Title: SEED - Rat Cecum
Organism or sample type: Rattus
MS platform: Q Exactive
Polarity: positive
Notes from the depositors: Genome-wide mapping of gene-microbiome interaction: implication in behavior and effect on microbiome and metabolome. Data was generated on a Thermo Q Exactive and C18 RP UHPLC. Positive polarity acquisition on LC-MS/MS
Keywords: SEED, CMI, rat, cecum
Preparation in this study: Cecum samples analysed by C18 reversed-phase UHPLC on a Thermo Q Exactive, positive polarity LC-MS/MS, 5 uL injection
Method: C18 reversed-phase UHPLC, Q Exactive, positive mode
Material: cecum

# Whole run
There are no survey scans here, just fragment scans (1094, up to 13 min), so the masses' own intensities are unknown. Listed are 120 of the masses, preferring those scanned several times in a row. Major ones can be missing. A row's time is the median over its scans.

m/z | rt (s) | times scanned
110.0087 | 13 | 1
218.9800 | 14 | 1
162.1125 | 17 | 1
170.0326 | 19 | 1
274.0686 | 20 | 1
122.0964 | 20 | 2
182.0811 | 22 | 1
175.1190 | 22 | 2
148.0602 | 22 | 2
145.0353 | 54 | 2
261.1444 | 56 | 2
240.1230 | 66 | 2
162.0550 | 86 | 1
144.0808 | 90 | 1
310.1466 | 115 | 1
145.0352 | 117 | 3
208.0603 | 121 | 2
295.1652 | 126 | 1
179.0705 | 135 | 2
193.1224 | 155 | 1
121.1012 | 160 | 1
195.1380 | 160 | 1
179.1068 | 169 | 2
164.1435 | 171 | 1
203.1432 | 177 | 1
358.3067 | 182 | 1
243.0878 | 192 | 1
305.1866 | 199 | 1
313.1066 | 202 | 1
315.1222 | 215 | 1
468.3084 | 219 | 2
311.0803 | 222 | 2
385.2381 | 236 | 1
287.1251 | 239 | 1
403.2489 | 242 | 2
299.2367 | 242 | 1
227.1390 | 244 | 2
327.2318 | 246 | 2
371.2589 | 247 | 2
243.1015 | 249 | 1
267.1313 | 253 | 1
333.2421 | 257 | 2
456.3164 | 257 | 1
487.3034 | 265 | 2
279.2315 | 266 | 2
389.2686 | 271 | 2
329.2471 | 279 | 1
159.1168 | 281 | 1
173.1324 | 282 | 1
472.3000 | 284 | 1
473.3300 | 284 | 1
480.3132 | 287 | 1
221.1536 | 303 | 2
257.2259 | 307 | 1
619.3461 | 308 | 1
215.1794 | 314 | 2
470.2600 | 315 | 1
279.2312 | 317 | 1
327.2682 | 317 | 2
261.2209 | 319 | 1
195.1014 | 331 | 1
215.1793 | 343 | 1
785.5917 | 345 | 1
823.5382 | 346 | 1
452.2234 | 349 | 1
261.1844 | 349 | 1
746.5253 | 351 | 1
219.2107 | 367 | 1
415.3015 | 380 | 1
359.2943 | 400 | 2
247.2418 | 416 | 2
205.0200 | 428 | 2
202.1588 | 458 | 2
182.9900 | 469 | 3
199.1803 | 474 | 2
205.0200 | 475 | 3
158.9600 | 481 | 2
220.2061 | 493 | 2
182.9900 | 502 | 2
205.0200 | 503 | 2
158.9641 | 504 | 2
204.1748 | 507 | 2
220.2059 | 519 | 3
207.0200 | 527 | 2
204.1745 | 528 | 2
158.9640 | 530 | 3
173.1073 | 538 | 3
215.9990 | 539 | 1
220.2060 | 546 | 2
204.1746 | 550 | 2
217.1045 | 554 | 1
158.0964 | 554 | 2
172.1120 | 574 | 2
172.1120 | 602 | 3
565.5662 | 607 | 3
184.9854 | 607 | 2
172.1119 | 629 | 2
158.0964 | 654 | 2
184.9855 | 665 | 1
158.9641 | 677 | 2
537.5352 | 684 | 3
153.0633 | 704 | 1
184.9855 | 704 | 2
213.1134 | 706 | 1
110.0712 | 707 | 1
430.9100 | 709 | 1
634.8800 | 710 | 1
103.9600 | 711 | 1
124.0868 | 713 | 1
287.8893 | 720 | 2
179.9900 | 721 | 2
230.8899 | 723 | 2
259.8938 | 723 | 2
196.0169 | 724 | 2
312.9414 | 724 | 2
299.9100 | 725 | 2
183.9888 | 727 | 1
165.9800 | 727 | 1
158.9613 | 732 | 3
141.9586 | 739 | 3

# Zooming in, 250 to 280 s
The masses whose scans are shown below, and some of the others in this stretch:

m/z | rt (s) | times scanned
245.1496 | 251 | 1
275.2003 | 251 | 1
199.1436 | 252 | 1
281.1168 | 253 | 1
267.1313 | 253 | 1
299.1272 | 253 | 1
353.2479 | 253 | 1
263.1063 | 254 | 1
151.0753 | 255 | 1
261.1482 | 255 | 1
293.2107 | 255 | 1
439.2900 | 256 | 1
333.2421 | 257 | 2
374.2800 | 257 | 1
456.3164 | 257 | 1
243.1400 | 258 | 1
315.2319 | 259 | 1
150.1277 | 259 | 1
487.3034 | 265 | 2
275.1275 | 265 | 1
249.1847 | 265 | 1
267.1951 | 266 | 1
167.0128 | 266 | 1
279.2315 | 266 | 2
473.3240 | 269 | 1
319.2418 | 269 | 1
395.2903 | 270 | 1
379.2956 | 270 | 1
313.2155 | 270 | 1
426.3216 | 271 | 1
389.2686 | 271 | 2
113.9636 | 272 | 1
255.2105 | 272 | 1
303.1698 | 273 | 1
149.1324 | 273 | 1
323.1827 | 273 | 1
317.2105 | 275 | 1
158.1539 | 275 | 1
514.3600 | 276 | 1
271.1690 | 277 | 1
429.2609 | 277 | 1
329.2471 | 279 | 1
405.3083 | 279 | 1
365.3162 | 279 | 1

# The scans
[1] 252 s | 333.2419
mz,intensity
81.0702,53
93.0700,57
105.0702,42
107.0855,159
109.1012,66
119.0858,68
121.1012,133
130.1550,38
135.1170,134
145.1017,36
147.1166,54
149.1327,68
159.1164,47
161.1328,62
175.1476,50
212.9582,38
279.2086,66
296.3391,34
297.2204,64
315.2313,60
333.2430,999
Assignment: Ion C21H33O3+, likely [M+H]+ of C21H32O3; structure open.
Possible structures for C21H32O3 [M+H]+ (probability): 0.10 CC12CCC3C(CCC4CC(O)CCC43C)C1CC=C2C(=O)CO (in silico); 0.07 Alfaxalone, CC(=O)C1CCC2C3CCC4CC(O)CCC4(C)C3C(=O)CC12C; 0.06 CC(=O)C1=CC(O)C2C3CCC4CC(O)CCC4(C)C3CCC12C; 0.04 CC(=O)C1CC2C3CCC4CC(O)CCC4(C)C3CCC2(C)C1=O; 0.03 CC(=O)C12OC1CC1C3CCC4CC(O)CCC4(C)C3CCC12C; 0.70 none of these
Peaks: 333.2430 = C21H33O3+ (precursor); 315.2313 = C21H31O2+ (H2O lost); 297.2204 = C21H29O+ (2 H2O lost); 175.1476 = C13H19+; 161.1328 = C12H17+; 159.1164 = C12H15+; 149.1327 = C11H17+; 147.1166 = C11H15+; 145.1017 = C11H13+; 135.1170 = C10H15+; 121.1012 = C9H13+; 119.0858 = C9H11+; 109.1012 = C8H13+; 107.0855 = C8H11+; 105.0702 = C8H9+; 93.0700 = C7H9+; 81.0702 = C6H9+

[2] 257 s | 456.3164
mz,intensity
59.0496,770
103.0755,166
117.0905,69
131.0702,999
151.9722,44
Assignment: Ion C21H46NO9+, likely [M+NH4]+ of C21H42O9; structure open. Likely class: Organooxygen compounds.
Possible structures for C21H42O9 [M+NH4]+ (probability): 0.15 CC(O)COC(C)COC(C)COC(C)COC(C)COC(C)COC(C)C(=O)O (in silico); 0.05 CC(O)COC(C)COC(C)COC(C)COC(C)COC(C)COCCC(=O)O; 0.80 none of these
Peaks: 131.0702 = C6H11O3+; 117.0905 = C6H13O2+; 103.0755 = C5H11O2+; 59.0496 = C3H7O+

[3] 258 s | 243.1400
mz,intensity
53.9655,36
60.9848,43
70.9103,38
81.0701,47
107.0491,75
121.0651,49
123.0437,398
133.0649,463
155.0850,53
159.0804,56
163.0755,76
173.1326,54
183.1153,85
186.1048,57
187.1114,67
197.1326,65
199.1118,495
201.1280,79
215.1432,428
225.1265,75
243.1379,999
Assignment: Composition C16H19O2+; not identified further.
Peaks: 243.1379 = C16H19O2+ (precursor); 225.1265 = C16H17O+ (H2O lost); 215.1432 = C15H19O+ (CO lost); 201.1280 = C14H17O+ (C2H2O lost); 199.1118 = C14H15O+ (C2H4O lost); 197.1326 = C15H17+ (CH2O2 lost); 187.1114 = C13H15O+ (C3H4O lost); 186.1048 = C13H14O+•; 173.1326 = C13H17+ (C3H2O2 lost); 163.0755 = C10H11O2+ (C6H8 lost); 159.0804 = C11H11O+ (C5H8O lost); 155.0850 = C12H11+ (C4H8O2 lost); 133.0649 = C9H9O+; 123.0437 = C7H7O2+; 121.0651 = C8H9O+; 107.0491 = C7H7O+; 81.0701 = C6H9+

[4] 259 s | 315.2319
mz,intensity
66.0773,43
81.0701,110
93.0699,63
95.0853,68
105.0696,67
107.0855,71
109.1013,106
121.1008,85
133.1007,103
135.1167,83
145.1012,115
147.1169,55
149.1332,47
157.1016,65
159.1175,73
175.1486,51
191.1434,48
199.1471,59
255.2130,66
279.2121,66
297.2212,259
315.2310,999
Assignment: Elutes with scan 1, and together they fit one molecule, C21H32O3, as [M+H]+ there and [M+H-H2O]+ here. That would make the ion C21H31O2+.
Possible structures (probability): 0.06 5beta-dihydrodeoxycorticosterone, CC12CCC(=O)CC1CCC1C2CCC2(C)C(C(=O)CO)CCC12 as [M+H-H2O]+; 0.05 3alpha,20alpha,21-Trihydroxy-5beta-pregnane-11-one, CC12CC(=O)C3C(CCC4CC(O)CCC43C)C1CCC2C(O)CO as [M+H-2H2O]+; 0.89 none of these
Peaks: 315.2310 = C21H31O2+ (precursor); 297.2212 = C21H29O+ (H2O lost); 199.1471 = C15H19+; 191.1434 = C13H19O+; 175.1486 = C13H19+; 159.1175 = C12H15+; 157.1016 = C12H13+; 149.1332 = C11H17+; 147.1169 = C11H15+; 145.1012 = C11H13+; 135.1167 = C10H15+; 133.1007 = C10H13+; 121.1008 = C9H13+; 109.1013 = C8H13+; 107.0855 = C8H11+; 105.0696 = C8H9+; 95.0853 = C7H11+; 93.0699 = C7H9+; 81.0701 = C6H9+

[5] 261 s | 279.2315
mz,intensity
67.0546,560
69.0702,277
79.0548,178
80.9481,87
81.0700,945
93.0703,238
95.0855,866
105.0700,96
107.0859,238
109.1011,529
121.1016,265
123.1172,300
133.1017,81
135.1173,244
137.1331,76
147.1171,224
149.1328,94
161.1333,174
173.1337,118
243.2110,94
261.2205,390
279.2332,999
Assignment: Composition C18H31O2+; not identified further. Likely class: Fatty Acyls.
Peaks: 279.2332 = C18H31O2+ (precursor); 261.2205 = C18H29O+ (H2O lost); 243.2110 = C18H27+ (2 H2O lost); 161.1333 = C12H17+; 149.1328 = C11H17+; 147.1171 = C11H15+; 137.1331 = C10H17+; 135.1173 = C10H15+; 133.1017 = C10H13+; 123.1172 = C9H15+; 121.1016 = C9H13+; 109.1011 = C8H13+; 107.0859 = C8H11+; 105.0700 = C8H9+; 95.0855 = C7H11+; 93.0703 = C7H9+; 81.0700 = C6H9+; 79.0548 = C6H7+; 69.0702 = C5H9+; 67.0546 = C5H7+

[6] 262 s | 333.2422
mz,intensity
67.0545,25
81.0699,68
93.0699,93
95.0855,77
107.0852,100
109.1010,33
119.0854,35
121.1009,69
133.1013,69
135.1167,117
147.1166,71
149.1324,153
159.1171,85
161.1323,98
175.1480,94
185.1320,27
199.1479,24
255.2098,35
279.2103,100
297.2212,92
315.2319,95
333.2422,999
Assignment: Ion C21H33O3+, likely [M+H]+ of C21H32O3; structure open.
Possible structures for C21H32O3 [M+H]+ (probability): 0.10 CC12CCC3C(CCC4CC(O)CCC43C)C1CC=C2C(=O)CO (in silico); 0.07 Alfaxalone, CC(=O)C1CCC2C3CCC4CC(O)CCC4(C)C3C(=O)CC12C; 0.06 CC(=O)C1=CC(O)C2C3CCC4CC(O)CCC4(C)C3CCC12C; 0.04 CC(=O)C1CC2C3CCC4CC(O)CCC4(C)C3CCC2(C)C1=O; 0.03 CC(=O)C12OC1CC1C3CCC4CC(O)CCC4(C)C3CCC12C; 0.70 none of these
Peaks: 333.2422 = C21H33O3+ (precursor); 315.2319 = C21H31O2+ (H2O lost); 297.2212 = C21H29O+ (2 H2O lost); 279.2103 = C21H27+ (3 H2O lost); 255.2098 = C19H27+ (C2H6O3 lost); 199.1479 = C15H19+; 185.1320 = C14H17+; 175.1480 = C13H19+; 161.1323 = C12H17+; 159.1171 = C12H15+; 149.1324 = C11H17+; 147.1166 = C11H15+; 135.1167 = C10H15+; 133.1013 = C10H13+; 121.1009 = C9H13+; 119.0854 = C9H11+; 109.1010 = C8H13+; 107.0852 = C8H11+; 95.0855 = C7H11+; 93.0699 = C7H9+; 81.0699 = C6H9+; 67.0545 = C5H7+

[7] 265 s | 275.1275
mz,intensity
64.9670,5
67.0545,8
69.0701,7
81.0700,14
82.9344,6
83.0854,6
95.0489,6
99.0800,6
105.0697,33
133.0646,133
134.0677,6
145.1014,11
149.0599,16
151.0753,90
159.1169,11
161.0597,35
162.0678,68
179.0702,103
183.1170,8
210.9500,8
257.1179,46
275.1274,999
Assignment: Composition C16H19O4+; not identified further.
Peaks: 275.1274 = C16H19O4+ (precursor); 257.1179 = C16H17O3+ (H2O lost); 183.1170 = C14H15+ (C2H4O4 lost); 179.0702 = C10H11O3+ (C6H8O lost); 162.0678 = C10H10O2+•; 161.0597 = C10H9O2+; 159.1169 = C12H15+; 151.0753 = C9H11O2+; 149.0599 = C9H9O2+; 145.1014 = C11H13+; 133.0646 = C9H9O+; 105.0697 = C8H9+; 99.0800 = C6H11O+; 95.0489 = C6H7O+; 83.0854 = C6H11+; 81.0700 = C6H9+; 69.0701 = C5H9+; 67.0545 = C5H7+

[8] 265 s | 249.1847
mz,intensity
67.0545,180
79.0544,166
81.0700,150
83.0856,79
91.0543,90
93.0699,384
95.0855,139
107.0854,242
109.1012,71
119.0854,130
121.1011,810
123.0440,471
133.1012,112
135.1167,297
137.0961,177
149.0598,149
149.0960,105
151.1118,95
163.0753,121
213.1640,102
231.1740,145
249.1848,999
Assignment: Composition C16H25O2+; not identified further.
Peaks: 249.1848 = C16H25O2+ (precursor); 231.1740 = C16H23O+ (H2O lost); 213.1640 = C16H21+ (2 H2O lost); 163.0753 = C10H11O2+ (C6H14 lost); 151.1118 = C10H15O+ (C6H10O lost); 149.0960 = C10H13O+; 149.0598 = C9H9O2+; 137.0961 = C9H13O+; 135.1167 = C10H15+; 133.1012 = C10H13+; 123.0440 = C7H7O2+; 121.1011 = C9H13+; 119.0854 = C9H11+; 109.1012 = C8H13+; 107.0854 = C8H11+; 95.0855 = C7H11+; 93.0699 = C7H9+; 91.0543 = C7H7+; 83.0856 = C6H11+; 81.0700 = C6H9+; 79.0544 = C6H7+; 67.0545 = C5H7+

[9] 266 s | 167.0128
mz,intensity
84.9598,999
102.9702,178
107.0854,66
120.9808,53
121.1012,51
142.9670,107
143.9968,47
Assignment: Likely inorganic or metal-containing ion.

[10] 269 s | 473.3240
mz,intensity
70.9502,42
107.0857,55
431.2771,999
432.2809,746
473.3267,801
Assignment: Neutral losses: C3H6 to 431.2771. Low-mass fragments fit 107.0857 C8H11+.

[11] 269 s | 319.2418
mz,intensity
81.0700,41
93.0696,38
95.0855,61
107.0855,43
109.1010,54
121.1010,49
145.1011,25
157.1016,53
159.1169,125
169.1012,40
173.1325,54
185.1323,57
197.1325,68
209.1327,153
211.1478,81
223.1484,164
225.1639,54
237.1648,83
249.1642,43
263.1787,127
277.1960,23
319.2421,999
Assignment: Tentative composition C24H31+.
Peaks: 319.2421 = C24H31+ (precursor); 277.1960 = C21H25+ (C3H6 lost); 263.1787 = C20H23+ (C4H8 lost); 249.1642 = C19H21+ (C5H10 lost); 225.1639 = C17H21+ (C7H10 lost); 223.1484 = C17H19+ (C7H12 lost); 211.1478 = C16H19+; 209.1327 = C16H17+; 197.1325 = C15H17+; 185.1323 = C14H17+; 173.1325 = C13H17+; 169.1012 = C13H13+; 159.1169 = C12H15+; 157.1016 = C12H13+; 145.1011 = C11H13+; 121.1010 = C9H13+; 109.1010 = C8H13+; 107.0855 = C8H11+; 95.0855 = C7H11+; 93.0696 = C7H9+; 81.0700 = C6H9+

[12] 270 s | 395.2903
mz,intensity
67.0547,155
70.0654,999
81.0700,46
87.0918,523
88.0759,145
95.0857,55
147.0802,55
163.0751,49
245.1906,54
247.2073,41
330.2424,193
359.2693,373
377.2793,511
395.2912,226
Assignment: Ion C22H39N2O4+, likely [M+H]+ of C22H38N2O4; structure open.
Peaks: 395.2912 = C22H39N2O4+ (precursor); 377.2793 = C22H37N2O3+ (H2O lost); 359.2693 = C22H35N2O2+ (2 H2O lost); 330.2424 = C21H32NO2+; 245.1906 = C17H25O+; 163.0751 = C10H11O2+; 147.0802 = C10H11O+; 95.0857 = C7H11+; 88.0759 = C4H10NO+; 87.0918 = C4H11N2+; 81.0700 = C6H9+; 70.0654 = C4H8N+; 67.0547 = C5H7+

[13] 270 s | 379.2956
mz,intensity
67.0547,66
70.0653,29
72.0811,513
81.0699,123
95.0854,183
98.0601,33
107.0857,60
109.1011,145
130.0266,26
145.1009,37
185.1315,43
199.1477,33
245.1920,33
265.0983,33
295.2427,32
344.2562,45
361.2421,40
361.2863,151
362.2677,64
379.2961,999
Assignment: Ion C22H39N2O3+, likely [M+H]+ of C22H38N2O3; structure open.
Peaks: 379.2961 = C22H39N2O3+ (precursor); 362.2677 = C22H36NO3+ (NH3 lost); 361.2863 = C22H37N2O2+ (H2O lost); 199.1477 = C15H19+; 185.1315 = C14H17+; 145.1009 = C11H13+; 109.1011 = C8H13+; 107.0857 = C8H11+; 98.0601 = C5H8NO+; 95.0854 = C7H11+; 81.0699 = C6H9+; 72.0811 = C4H10N+; 70.0653 = C4H8N+; 67.0547 = C5H7+

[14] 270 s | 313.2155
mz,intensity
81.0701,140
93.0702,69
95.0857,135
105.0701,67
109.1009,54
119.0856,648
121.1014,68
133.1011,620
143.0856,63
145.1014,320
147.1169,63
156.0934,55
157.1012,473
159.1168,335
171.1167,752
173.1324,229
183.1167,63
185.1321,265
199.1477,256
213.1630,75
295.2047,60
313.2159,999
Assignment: Tentative composition C21H29O2+.
Peaks: 313.2159 = C21H29O2+ (precursor); 295.2047 = C21H27O+ (H2O lost); 213.1630 = C16H21+; 199.1477 = C15H19+; 185.1321 = C14H17+; 183.1167 = C14H15+; 173.1324 = C13H17+; 171.1167 = C13H15+; 159.1168 = C12H15+; 157.1012 = C12H13+; 147.1169 = C11H15+; 145.1014 = C11H13+; 143.0856 = C11H11+; 133.1011 = C10H13+; 121.1014 = C9H13+; 119.0856 = C9H11+; 109.1009 = C8H13+; 105.0701 = C8H9+; 95.0857 = C7H11+; 93.0702 = C7H9+; 81.0701 = C6H9+

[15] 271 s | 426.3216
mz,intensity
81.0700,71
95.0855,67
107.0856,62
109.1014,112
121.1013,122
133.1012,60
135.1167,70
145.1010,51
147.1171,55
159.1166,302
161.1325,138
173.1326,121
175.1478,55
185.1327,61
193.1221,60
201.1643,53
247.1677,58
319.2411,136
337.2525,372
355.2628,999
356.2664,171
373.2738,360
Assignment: Likely Muricholic acid, CC(CCC(=O)O)C1CCC2C3C(O)C(O)C4CC(O)CCC4(C)C3CCC12C (C24H40O5, [M+NH4]+). Likely class: Steroids and steroid derivatives.
Possible structures for C24H40O5 [M+NH4]+ (probability): 0.73 Muricholic acid, CC(CCC(=O)O)C1CCC2C3C(O)C(O)C4CC(O)CCC4(C)C3CCC12C; 0.05 CC(CCC(=O)O)C1CCC2C3C(O)CC4CC(O)CCC4(C)C3C(O)CC12C; 0.22 none of these
Peaks: 373.2738 = C24H37O3+ (2 H2O + NH3 lost); 355.2628 = C24H35O2+; 337.2525 = C24H33O+; 201.1643 = C15H21+; 193.1221 = C12H17O2+; 185.1327 = C14H17+; 175.1478 = C13H19+; 173.1326 = C13H17+; 161.1325 = C12H17+; 159.1166 = C12H15+; 147.1171 = C11H15+; 145.1010 = C11H13+; 135.1167 = C10H15+; 133.1012 = C10H13+; 121.1013 = C9H13+; 109.1014 = C8H13+; 107.0856 = C8H11+; 95.0855 = C7H11+; 81.0700 = C6H9+

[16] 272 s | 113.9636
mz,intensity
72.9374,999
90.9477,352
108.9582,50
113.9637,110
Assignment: Reads as iron adduct ion (FeC2H4NO+).

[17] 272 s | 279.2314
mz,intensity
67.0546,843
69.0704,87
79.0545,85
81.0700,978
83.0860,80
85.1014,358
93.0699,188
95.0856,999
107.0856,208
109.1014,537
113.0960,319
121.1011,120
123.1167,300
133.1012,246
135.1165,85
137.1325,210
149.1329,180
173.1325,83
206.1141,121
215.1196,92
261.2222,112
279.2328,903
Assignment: Composition C18H31O2+; not identified further. Likely class: Fatty Acyls.
Peaks: 279.2328 = C18H31O2+ (precursor); 261.2222 = C18H29O+ (H2O lost); 149.1329 = C11H17+; 137.1325 = C10H17+; 135.1165 = C10H15+; 133.1012 = C10H13+; 123.1167 = C9H15+; 121.1011 = C9H13+; 113.0960 = C7H13O+; 109.1014 = C8H13+; 107.0856 = C8H11+; 95.0856 = C7H11+; 93.0699 = C7H9+; 85.1014 = C6H13+; 83.0860 = C6H11+; 81.0700 = C6H9+; 79.0545 = C6H7+; 69.0704 = C5H9+; 67.0546 = C5H7+

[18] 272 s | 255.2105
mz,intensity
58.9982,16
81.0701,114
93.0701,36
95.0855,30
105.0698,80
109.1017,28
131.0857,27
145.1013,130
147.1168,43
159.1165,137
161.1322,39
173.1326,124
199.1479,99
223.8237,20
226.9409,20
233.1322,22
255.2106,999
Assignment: Composition C19H27+; not identified further.
Peaks: 255.2106 = C19H27+ (precursor); 199.1479 = C15H19+ (C4H8 lost); 173.1326 = C13H17+ (C6H10 lost); 161.1322 = C12H17+ (C7H10 lost); 159.1165 = C12H15+ (C7H12 lost); 147.1168 = C11H15+; 145.1013 = C11H13+; 131.0857 = C10H11+; 109.1017 = C8H13+; 105.0698 = C8H9+; 95.0855 = C7H11+; 93.0701 = C7H9+; 81.0701 = C6H9+

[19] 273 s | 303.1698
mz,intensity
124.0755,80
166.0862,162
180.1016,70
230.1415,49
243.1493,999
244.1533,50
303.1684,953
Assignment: Tentative formulas, best first: C17H23N2O3+, score 0.86. If right, neutral C17H22N2O3, [M+H]+. Under C17H23N2O3+: peaks explained: 243.1493 C15H19N2O+, 180.1016 C10H14NO2+, 166.0862 C9H12NO2+, 124.0755 C7H10NO+. Neutral losses: C2H4O2 to 243.1493.

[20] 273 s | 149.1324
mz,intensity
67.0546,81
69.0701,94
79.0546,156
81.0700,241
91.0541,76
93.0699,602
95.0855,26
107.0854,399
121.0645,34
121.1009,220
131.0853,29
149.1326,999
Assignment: Composition C11H17+; not identified further.
Peaks: 149.1326 = C11H17+ (precursor); 121.1009 = C9H13+ (C2H4 lost); 107.0854 = C8H11+ (C3H6 lost); 95.0855 = C7H11+ (C4H6 lost); 93.0699 = C7H9+ (C4H8 lost); 91.0541 = C7H7+ (C4H10 lost); 81.0700 = C6H9+ (C5H8 lost); 79.0546 = C6H7+ (C5H10 lost); 69.0701 = C5H9+ (C6H8 lost); 67.0546 = C5H7+ (C6H10 lost)

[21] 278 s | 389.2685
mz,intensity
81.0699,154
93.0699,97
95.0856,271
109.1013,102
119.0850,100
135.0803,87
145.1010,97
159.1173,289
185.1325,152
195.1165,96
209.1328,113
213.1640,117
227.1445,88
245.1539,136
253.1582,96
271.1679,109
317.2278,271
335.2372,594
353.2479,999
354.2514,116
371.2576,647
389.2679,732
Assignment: Composition C24H37O4+; not identified further. Likely class: Steroids and steroid derivatives.
Peaks: 389.2679 = C24H37O4+ (precursor); 371.2576 = C24H35O3+ (H2O lost); 353.2479 = C24H33O2+ (2 H2O lost); 335.2372 = C24H31O+ (3 H2O lost); 245.1539 = C16H21O2+; 213.1640 = C16H21+; 209.1328 = C16H17+; 195.1165 = C15H15+; 185.1325 = C14H17+; 159.1173 = C12H15+; 145.1010 = C11H13+; 135.0803 = C9H11O+; 119.0850 = C9H11+; 109.1013 = C8H13+; 95.0856 = C7H11+; 93.0699 = C7H9+; 81.0699 = C6H9+

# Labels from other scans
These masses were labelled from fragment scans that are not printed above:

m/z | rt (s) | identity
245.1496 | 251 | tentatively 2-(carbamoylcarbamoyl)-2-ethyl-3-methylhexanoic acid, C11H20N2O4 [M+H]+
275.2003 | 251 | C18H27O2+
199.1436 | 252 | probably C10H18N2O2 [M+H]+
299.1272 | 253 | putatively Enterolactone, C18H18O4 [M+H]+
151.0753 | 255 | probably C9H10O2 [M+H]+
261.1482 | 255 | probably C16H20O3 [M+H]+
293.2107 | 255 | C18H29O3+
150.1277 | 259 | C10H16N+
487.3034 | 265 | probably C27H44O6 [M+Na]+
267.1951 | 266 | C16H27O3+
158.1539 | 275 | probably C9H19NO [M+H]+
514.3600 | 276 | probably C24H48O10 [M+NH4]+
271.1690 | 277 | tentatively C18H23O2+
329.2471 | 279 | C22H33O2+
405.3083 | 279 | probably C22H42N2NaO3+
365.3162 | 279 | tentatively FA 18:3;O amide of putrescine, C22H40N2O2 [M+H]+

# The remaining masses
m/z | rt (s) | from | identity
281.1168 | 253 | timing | probably [M+H-H2O]+ of the molecule that gives 299.1272 (putatively Enterolactone)
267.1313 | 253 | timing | probably [M+Na]+ of the molecule that gives 245.1496 (C11H20N2O4)
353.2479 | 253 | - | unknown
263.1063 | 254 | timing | probably [M+H-2H2O]+ of the molecule that gives 299.1272 (putatively Enterolactone)
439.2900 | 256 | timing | probably [M+H]+ of the molecule that gives 456.3164 (C21H42O9)
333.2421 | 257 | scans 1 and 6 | probably C21H32O3 [M+H]+
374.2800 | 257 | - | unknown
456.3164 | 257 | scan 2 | probably C21H42O9 [M+NH4]+
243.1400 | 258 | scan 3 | C16H19O2+
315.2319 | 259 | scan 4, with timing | probably [M+H-H2O]+ of the molecule that gives 333.2421 (C21H32O3)
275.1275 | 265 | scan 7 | C16H19O4+
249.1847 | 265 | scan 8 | C16H25O2+
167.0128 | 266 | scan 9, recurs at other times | probably an inorganic or metal-containing ion (perhaps background, or a peak's tail)
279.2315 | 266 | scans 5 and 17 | C18H31O2+
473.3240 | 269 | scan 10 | unknown
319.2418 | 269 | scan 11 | tentatively C24H31+
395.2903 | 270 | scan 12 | probably C22H38N2O4 [M+H]+
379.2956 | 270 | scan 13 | probably C22H38N2O3 [M+H]+
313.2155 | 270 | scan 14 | tentatively C21H29O2+
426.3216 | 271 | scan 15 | likely Muricholic acid, C24H40O5 [M+NH4]+
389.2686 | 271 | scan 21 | C24H37O4+
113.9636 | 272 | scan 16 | probably an iron adduct ion
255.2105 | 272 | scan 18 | C19H27+
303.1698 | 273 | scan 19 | unknown
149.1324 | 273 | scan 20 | C11H17+
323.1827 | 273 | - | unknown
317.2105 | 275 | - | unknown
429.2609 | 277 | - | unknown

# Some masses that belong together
- At 251 s, 2 masses probably come from one molecule, tentatively 2-(carbamoylcarbamoyl)-2-ethyl-3-methylhexanoic acid (C11H20N2O4): 245.1496 [M+H]+ and 267.1313 [M+Na]+.
- At 253 s, 3 masses probably come from one molecule, putatively Enterolactone (C18H18O4): 299.1272 [M+H]+, 281.1168 [M+H-H2O]+ and 263.1063 [M+H-2H2O]+.
- At 257 s, 2 masses probably come from one molecule, C21H32O3: 333.2421 [M+H]+ and 315.2319 [M+H-H2O]+.
- At 257 s, 2 masses probably come from one molecule, C21H42O9: 456.3164 [M+NH4]+ and 439.2900 [M+H]+.